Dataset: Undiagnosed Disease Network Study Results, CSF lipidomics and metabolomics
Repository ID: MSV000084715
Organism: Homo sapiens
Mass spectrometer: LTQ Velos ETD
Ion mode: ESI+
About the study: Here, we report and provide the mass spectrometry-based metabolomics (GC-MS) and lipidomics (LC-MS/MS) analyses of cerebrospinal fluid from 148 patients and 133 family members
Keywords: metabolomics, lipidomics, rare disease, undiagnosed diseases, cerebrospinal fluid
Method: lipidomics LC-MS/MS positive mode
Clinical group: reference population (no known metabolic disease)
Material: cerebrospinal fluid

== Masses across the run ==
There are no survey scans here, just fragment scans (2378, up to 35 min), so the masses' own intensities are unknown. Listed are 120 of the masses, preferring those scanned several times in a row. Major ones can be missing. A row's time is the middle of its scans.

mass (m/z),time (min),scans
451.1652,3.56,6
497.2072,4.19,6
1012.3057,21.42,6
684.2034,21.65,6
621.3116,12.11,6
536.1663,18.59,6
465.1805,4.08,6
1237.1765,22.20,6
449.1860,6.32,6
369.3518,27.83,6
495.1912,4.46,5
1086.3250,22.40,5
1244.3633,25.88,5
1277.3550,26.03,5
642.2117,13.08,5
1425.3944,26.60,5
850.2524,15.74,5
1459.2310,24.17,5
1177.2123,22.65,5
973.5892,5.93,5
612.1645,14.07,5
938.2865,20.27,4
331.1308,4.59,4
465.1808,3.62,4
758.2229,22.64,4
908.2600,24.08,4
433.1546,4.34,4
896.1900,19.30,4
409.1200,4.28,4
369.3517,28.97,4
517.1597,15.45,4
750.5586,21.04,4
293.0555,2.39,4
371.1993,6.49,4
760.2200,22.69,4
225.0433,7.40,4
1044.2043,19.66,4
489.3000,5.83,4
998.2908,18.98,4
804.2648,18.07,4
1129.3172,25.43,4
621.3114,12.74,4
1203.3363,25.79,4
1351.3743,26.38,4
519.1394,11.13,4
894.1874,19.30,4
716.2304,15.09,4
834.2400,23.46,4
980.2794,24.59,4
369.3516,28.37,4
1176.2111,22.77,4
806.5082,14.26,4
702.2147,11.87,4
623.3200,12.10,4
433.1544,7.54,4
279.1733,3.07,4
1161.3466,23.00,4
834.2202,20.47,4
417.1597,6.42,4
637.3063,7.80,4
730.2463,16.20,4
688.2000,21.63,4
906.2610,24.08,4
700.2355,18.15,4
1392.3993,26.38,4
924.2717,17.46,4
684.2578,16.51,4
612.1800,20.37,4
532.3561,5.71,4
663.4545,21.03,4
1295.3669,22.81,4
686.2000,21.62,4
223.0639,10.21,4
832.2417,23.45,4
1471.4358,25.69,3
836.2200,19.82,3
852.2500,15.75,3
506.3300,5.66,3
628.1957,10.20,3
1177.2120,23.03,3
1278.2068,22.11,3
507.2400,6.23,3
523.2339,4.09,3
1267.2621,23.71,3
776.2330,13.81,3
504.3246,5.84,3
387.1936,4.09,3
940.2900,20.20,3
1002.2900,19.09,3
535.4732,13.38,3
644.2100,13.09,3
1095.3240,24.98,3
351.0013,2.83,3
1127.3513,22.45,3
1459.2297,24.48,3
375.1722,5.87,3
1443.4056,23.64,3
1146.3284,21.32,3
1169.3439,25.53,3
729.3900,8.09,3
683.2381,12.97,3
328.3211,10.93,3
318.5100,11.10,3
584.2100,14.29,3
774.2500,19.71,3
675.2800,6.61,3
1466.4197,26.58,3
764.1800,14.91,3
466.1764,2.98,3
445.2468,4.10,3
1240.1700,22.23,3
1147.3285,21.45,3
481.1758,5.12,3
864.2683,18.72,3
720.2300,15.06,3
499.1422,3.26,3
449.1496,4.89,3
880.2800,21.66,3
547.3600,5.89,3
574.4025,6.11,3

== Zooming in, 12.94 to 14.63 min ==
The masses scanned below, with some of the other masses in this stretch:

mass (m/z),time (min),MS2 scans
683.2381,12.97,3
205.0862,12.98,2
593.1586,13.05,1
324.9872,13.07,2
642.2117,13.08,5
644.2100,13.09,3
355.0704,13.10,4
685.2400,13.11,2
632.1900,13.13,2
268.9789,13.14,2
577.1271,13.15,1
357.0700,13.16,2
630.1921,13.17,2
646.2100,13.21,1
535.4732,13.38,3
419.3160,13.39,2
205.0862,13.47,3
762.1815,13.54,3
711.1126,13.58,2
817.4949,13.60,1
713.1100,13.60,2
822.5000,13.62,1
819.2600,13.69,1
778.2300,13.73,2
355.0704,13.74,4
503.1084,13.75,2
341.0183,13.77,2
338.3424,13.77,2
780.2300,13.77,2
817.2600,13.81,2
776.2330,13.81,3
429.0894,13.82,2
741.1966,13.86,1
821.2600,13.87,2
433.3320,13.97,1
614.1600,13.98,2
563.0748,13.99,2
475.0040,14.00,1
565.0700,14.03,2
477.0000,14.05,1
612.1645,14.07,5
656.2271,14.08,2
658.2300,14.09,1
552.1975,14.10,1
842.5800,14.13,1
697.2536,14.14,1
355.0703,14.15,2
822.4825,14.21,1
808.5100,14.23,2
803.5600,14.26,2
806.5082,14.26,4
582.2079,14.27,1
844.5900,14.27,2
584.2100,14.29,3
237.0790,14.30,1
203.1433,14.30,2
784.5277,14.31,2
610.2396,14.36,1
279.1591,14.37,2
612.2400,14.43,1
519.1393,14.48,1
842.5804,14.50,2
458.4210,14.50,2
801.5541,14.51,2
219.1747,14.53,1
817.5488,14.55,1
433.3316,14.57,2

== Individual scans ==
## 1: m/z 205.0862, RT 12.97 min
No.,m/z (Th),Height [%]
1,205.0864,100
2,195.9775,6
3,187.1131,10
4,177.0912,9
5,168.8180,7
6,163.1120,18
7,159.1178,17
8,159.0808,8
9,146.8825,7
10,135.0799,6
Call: Best ion formula, uncertain: C12H13O3+. A better scan would help confirm this.

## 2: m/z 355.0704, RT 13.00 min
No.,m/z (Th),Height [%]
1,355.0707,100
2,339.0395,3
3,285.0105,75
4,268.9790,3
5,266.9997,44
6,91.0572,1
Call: Reads as siloxane background ion. Confidence 0.95.

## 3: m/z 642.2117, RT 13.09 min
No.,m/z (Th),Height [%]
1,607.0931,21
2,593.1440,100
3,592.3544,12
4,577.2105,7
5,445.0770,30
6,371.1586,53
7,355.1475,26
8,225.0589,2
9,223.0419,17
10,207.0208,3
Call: Reads as siloxane background ion. A better scan would help confirm this. Confidence 0.93.

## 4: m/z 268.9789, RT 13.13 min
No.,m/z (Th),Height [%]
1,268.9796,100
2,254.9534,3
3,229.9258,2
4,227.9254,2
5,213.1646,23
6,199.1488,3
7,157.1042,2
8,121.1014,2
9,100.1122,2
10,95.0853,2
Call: Formula: undetermined. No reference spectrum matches.

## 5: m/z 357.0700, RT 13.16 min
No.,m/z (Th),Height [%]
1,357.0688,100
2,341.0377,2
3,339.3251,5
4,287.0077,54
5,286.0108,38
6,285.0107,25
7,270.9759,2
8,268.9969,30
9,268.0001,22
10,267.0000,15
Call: Ranked ion formulas (unconfirmed): C15H12F3N2O5+ 0.44; C11H18ClN2O9+ 0.10. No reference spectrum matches.

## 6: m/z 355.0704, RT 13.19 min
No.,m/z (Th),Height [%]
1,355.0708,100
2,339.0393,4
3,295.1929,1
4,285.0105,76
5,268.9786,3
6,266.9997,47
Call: Reads as siloxane background ion. Confidence 0.95.

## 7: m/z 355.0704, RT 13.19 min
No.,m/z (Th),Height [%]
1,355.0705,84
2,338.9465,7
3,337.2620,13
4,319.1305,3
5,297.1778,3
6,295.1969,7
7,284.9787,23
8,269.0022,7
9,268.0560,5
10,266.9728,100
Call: Reads as siloxane background ion. A better scan would help confirm this. Confidence 0.93.

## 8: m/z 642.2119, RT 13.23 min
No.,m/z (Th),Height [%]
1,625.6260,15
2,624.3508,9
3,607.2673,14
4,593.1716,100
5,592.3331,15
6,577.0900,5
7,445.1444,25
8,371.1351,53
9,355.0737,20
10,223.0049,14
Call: Reads as siloxane background ion. A better scan would help confirm this. Confidence 0.93.

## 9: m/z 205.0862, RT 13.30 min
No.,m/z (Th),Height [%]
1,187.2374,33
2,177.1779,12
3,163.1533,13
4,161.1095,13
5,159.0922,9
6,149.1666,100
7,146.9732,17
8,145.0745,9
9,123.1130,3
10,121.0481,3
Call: Best ion formula, uncertain: C12H13O3+. A better scan would help confirm this. Much of the strong signal is not assigned to this ion.

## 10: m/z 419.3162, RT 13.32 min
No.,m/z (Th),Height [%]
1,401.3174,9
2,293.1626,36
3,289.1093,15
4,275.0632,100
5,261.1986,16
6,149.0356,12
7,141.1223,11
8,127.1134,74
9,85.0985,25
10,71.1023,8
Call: The ion is C26H43O4+. A better scan would help confirm this. Much of the strong signal is not assigned to this ion.

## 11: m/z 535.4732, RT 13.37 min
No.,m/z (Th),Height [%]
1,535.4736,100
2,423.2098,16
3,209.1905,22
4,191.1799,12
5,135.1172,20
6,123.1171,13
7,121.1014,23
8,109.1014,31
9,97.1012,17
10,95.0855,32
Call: Best ion formula, uncertain: C34H63O4+.
Peak formulas, by exact mass: m/z 535.4736 C34H63O4+ (precursor); m/z 209.1905 C14H25O+; m/z 191.1799 C14H23+; m/z 135.1172 C10H15+; m/z 123.1171 C9H15+; m/z 121.1014 C9H13+; m/z 109.1014 C8H13+; m/z 97.1012 C7H13+; m/z 95.0855 C7H11+

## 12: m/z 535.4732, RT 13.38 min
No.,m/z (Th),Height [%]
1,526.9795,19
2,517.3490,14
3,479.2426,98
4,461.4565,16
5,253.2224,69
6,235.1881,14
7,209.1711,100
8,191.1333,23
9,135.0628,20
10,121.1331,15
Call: The ion is C34H63O4+. A better scan would help confirm this.

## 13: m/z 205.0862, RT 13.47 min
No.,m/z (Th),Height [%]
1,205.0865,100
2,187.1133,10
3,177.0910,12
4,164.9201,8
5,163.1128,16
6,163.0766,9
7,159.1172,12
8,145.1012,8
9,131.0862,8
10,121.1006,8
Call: The ion is C12H13O3+. A better scan would help confirm this.

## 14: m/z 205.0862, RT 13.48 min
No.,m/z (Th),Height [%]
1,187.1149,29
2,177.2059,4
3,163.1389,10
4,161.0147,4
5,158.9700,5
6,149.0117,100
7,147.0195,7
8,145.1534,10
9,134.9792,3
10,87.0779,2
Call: Best ion formula, uncertain: C12H13O3+. A better scan would help confirm this. Much of the strong signal is not assigned to this ion.

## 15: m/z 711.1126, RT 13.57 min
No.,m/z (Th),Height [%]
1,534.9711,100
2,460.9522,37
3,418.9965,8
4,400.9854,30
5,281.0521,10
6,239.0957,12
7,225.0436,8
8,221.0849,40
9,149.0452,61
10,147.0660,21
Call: Reads as siloxane background ion. Confidence 0.95.

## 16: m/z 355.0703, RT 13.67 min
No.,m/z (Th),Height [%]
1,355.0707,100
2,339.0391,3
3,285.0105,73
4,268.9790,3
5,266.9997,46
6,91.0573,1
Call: Reads as siloxane background ion. Confidence 0.95.

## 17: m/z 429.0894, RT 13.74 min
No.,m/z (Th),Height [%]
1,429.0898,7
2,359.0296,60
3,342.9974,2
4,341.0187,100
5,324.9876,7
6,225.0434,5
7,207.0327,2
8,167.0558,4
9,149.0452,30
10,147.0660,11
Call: Reads as siloxane background ion. Confidence 0.95.

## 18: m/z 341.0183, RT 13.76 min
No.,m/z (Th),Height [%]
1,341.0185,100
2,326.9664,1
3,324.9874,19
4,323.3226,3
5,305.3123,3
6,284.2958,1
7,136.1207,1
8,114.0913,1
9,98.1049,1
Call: Ranked ion formulas (unconfirmed): C14H14ClN2O2S2+ 0.72; C12H10N2O8P+ 0.08. Top candidate: [M+H]+ of C14H13ClN2O2S2. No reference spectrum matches.

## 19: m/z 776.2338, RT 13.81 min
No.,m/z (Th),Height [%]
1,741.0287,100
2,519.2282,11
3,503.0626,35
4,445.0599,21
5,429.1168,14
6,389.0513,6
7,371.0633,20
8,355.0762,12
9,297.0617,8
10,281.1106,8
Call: Reads as siloxane background ion. A better scan would help confirm this. Confidence 0.93.

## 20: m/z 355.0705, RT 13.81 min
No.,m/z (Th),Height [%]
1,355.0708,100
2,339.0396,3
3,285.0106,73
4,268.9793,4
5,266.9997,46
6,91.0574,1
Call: Reads as siloxane background ion. Confidence 0.95.

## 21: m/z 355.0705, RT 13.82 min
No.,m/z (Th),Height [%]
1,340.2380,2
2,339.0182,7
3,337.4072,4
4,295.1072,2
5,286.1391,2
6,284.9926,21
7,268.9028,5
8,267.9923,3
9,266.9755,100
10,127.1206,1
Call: Reads as siloxane background ion. A better scan would help confirm this. Confidence 0.93.

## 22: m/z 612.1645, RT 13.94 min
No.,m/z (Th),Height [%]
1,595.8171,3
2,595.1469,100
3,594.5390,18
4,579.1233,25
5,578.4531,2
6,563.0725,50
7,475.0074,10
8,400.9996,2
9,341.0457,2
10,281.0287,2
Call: Reads as siloxane background ion. A better scan would help confirm this. Confidence 0.93.

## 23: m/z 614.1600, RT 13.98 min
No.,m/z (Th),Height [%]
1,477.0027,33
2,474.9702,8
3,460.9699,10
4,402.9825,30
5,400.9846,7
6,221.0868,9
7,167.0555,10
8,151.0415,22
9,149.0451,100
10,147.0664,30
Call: Reads as siloxane background ion. Confidence 0.95.

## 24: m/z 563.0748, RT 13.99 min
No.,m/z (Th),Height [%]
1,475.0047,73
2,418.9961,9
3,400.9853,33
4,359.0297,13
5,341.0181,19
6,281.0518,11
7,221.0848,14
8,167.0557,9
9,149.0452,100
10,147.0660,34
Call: Reads as siloxane background ion. Confidence 0.95.

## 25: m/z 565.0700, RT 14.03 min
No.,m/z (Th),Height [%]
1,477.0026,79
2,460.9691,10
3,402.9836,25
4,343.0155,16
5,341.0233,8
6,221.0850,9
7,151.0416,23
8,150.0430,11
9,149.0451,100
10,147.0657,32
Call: Reads as siloxane background ion. Confidence 0.95.

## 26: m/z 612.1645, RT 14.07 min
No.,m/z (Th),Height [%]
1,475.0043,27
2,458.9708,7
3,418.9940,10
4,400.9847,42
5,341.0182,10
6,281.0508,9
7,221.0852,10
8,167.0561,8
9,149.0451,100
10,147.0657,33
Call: Reads as siloxane background ion. Confidence 0.95.

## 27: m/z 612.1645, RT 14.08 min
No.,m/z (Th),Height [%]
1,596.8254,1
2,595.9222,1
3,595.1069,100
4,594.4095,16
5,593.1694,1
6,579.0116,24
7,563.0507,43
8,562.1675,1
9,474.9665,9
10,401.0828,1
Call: Reads as siloxane background ion. A better scan would help confirm this. Confidence 0.93.

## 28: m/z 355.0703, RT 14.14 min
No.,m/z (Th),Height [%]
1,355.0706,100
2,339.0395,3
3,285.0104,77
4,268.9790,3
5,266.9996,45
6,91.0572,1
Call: Reads as siloxane background ion. Confidence 0.95.

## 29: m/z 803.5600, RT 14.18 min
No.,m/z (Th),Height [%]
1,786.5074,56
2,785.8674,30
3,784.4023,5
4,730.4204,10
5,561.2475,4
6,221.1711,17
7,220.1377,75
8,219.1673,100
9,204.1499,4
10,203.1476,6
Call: Best ion formula, uncertain: C48H73N4O6+. What was isolated is the M+2 isotope of that ion.

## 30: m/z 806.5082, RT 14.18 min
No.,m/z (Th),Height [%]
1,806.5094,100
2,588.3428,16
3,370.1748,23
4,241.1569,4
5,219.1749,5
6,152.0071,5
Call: Tentatively CC(C)Cc1cc(Cn2c(=O)n(Cc3cc(CC(C)C)c(O)c(C(C)(C)C)c3)c(=O)n(Cc3cc(CC(C)C)c(O)c(C(C)(C)C)c3)c2=O)cc(C(C)(C)C)c1O or a related isomer (C48H69N3O6, [M+Na]+). Confidence 0.51. Class: Benzene and substituted derivatives.
Peak formulas, by exact mass: m/z 806.5094 C48H69N3NaO6+ (precursor); m/z 370.1748 C18H25N3NaO4+; m/z 241.1569 C15H22NaO+; m/z 219.1749 C15H23O+; m/z 152.0071 C3H3N3NaO3+

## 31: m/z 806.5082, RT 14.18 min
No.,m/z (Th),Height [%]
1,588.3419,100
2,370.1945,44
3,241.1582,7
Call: Ion C48H69N3NaO6+, likely [M+Na]+ of C48H69N3O6; structure open. Confidence 0.75. Class: Benzene and substituted derivatives. A better scan would help confirm this.
Peak formulas, by exact mass: m/z 370.1945 C15H29N3NaO6+

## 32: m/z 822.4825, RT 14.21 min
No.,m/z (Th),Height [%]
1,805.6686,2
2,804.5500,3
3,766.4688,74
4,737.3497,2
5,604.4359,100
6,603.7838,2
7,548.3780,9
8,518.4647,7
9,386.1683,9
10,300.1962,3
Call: Elutes with scan 30, and the two masses fit one molecule, C48H69N3O6, as [M+Na]+ there and [M+K]+ here. The ion is then C48H69KN3O6+.

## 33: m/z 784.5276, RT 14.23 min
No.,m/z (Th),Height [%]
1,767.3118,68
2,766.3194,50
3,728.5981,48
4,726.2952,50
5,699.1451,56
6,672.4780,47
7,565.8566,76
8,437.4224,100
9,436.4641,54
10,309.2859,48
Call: Comes out with scan 30, and together they fit one molecule, C48H69N3O6, as [M+Na]+ there and [M+H]+ here. The ion is then C48H70N3O6+.

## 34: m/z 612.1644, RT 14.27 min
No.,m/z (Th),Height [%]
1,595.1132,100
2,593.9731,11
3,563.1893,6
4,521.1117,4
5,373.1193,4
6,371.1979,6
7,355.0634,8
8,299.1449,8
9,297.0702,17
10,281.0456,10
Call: Reads as siloxane background ion. A better scan would help confirm this. Confidence 0.93.

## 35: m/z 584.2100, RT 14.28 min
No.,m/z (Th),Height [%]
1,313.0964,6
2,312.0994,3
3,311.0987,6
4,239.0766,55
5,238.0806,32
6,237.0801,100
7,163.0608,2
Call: Ranked ion formulas (unconfirmed): C28H35NNaO11+ 0.35. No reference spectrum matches.

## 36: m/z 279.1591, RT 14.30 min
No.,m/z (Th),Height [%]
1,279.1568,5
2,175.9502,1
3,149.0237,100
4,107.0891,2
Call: Ion C16H23O4+, likely [M+H]+ of C16H22O4; structure open. Confidence 0.84. Class: Benzene and substituted derivatives.
Peak formulas, by exact mass: m/z 279.1568 C16H23O4+ (precursor); m/z 149.0237 C8H5O3+

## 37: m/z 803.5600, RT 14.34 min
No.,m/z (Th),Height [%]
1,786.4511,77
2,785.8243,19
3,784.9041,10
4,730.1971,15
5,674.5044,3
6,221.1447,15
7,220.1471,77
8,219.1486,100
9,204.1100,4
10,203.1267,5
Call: Tentatively Irganox 3114, CC(C)(C)c1cc(Cn2c(=O)n(Cc3cc(C(C)(C)C)c(O)c(C(C)(C)C)c3)c(=O)n(Cc3cc(C(C)(C)C)c(O)c(C(C)(C)C)c3)c2=O)cc(C(C)(C)C)c1O (C48H69N3O6, [M+NH4]+). What was isolated is the M+2 isotope of that ion. Confidence 0.53.

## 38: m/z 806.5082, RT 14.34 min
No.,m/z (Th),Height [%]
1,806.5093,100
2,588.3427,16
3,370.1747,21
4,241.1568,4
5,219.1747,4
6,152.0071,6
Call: Tentatively CC(C)Cc1cc(Cn2c(=O)n(Cc3cc(CC(C)C)c(O)c(C(C)(C)C)c3)c(=O)n(Cc3cc(CC(C)C)c(O)c(C(C)(C)C)c3)c2=O)cc(C(C)(C)C)c1O or a related isomer (C48H69N3O6, [M+Na]+). Confidence 0.51. Class: Benzene and substituted derivatives.
Peak formulas, by exact mass: m/z 806.5093 C48H69N3NaO6+ (precursor); m/z 370.1747 C18H25N3NaO4+; m/z 241.1568 C15H22NaO+; m/z 219.1747 C15H23O+; m/z 152.0071 C3H3N3NaO3+

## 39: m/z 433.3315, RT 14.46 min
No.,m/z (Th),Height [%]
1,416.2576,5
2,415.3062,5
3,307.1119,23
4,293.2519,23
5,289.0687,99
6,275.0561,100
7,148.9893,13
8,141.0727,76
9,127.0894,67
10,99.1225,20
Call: Best ion formula, uncertain: C27H45O4+. A better scan would help confirm this. Much of the strong signal is not assigned to this ion.

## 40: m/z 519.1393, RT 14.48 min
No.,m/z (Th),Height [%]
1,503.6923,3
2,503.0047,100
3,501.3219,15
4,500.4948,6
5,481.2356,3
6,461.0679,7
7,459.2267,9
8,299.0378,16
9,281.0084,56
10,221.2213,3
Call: Reads as siloxane background ion. A better scan would help confirm this. Confidence 0.93.

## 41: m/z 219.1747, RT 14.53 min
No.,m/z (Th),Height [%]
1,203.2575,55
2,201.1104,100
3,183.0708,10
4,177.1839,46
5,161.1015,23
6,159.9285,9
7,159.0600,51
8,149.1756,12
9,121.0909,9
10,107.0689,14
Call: Best ion formula, uncertain: C15H23O+. A better scan would help confirm this. Much of the strong signal is not assigned to this ion.

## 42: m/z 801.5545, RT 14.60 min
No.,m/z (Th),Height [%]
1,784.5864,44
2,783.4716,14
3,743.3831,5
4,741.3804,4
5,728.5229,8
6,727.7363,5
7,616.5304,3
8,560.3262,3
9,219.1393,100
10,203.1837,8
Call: Ion C48H73N4O6+, likely [M+NH4]+ of C48H69N3O6; structure open. Confidence 0.74. Class: Benzene and substituted derivatives. Another ion of the same compound would help confirm this.
Peak formulas, by exact mass: m/z 728.5229 C47H70NO5+ loss of CH3N3O; m/z 219.1393 C14H19O2+

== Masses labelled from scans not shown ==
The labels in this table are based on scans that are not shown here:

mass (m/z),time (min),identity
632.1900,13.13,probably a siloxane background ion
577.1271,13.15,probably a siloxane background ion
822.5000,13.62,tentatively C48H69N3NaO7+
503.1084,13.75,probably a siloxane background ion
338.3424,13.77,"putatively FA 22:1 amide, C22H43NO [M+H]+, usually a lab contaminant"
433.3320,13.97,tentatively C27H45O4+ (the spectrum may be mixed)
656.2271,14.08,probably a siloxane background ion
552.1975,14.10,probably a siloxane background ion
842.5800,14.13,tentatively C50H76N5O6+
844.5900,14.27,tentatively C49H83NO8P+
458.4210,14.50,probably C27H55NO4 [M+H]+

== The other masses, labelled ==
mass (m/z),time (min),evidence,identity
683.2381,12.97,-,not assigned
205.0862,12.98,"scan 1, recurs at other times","tentatively C12H13O3+ (perhaps background, or a peak's tail)"
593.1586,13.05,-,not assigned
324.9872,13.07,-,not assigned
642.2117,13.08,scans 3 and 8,probably a siloxane background ion
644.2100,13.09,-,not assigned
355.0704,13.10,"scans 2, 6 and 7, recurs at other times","probably a siloxane background ion (perhaps background, or a peak's tail)"
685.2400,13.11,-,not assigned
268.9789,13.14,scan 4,not assigned
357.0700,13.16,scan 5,not assigned
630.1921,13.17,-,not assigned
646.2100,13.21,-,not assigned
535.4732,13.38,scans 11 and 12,tentatively C34H63O4+
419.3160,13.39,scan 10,probably C26H43O4+ (the spectrum may be mixed)
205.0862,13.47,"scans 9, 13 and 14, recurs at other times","tentatively C12H13O3+ (the spectrum may be mixed) (perhaps background, or a peak's tail)"
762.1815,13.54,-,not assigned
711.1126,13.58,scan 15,probably a siloxane background ion
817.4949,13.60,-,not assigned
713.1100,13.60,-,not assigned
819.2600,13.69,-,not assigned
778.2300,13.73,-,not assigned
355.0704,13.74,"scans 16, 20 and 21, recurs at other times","probably a siloxane background ion (perhaps background, or a peak's tail)"
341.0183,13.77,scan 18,not assigned
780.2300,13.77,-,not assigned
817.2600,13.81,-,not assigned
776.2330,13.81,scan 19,probably a siloxane background ion
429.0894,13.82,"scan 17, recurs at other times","probably a siloxane background ion (perhaps background, or a peak's tail)"
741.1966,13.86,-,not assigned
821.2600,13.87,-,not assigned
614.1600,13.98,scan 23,probably a siloxane background ion
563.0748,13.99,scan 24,probably a siloxane background ion
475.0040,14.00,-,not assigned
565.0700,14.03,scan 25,probably a siloxane background ion
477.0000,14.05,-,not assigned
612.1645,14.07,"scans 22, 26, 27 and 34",probably a siloxane background ion
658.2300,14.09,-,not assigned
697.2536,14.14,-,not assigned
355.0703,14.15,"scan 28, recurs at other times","probably a siloxane background ion (perhaps background, or a peak's tail)"
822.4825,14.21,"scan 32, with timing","probably [M+K]+ of the molecule that gives 806.5082 (C48H69N3O6), usually a lab contaminant"
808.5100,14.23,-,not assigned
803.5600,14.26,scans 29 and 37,perhaps an isotope peak of C48H73N4O6+
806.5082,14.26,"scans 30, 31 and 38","tentatively CC(C)Cc1cc(Cn2c(=O)n(Cc3cc(CC(C)C)c(O)c(C(C)(C)C)c3)c(=O)n(Cc3cc(CC(C)C)c(O)c(C(C)(C)C)c3)c2=O)cc(C(C)(C)C)c1O or an isomer, C48H69N3O6 [M+Na]+, usually a lab contaminant"
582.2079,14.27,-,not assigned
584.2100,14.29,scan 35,not assigned
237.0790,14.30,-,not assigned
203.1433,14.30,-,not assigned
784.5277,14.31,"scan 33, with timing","probably [M+H]+ of the molecule that gives 806.5082 (C48H69N3O6), usually a lab contaminant"
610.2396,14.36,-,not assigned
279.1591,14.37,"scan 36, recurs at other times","probably C16H22O4 [M+H]+ (perhaps background, or a peak's tail)"
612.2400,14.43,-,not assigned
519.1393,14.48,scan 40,probably a siloxane background ion
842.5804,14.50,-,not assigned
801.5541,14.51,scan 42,probably C48H69N3O6 [M+NH4]+
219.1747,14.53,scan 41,tentatively C15H23O+ (the spectrum may be mixed)
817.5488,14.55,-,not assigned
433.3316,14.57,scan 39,tentatively C27H45O4+ (the spectrum may be mixed)

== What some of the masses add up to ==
- At 14.26 min, 3 masses probably come from one molecule, tentatively CC(C)Cc1cc(Cn2c(=O)n(Cc3cc(CC(C)C)c(O)c(C(C)(C)C)c3)c(=O)n(Cc3cc(CC(C)C)c(O)c(C(C)(C)C)c3)c2=O)cc(C(C)(C)C)c1O or an isomer (C48H69N3O6), usually a lab contaminant: 806.5082 [M+Na]+, 784.5277 [M+H]+ and 822.4825 [M+K]+.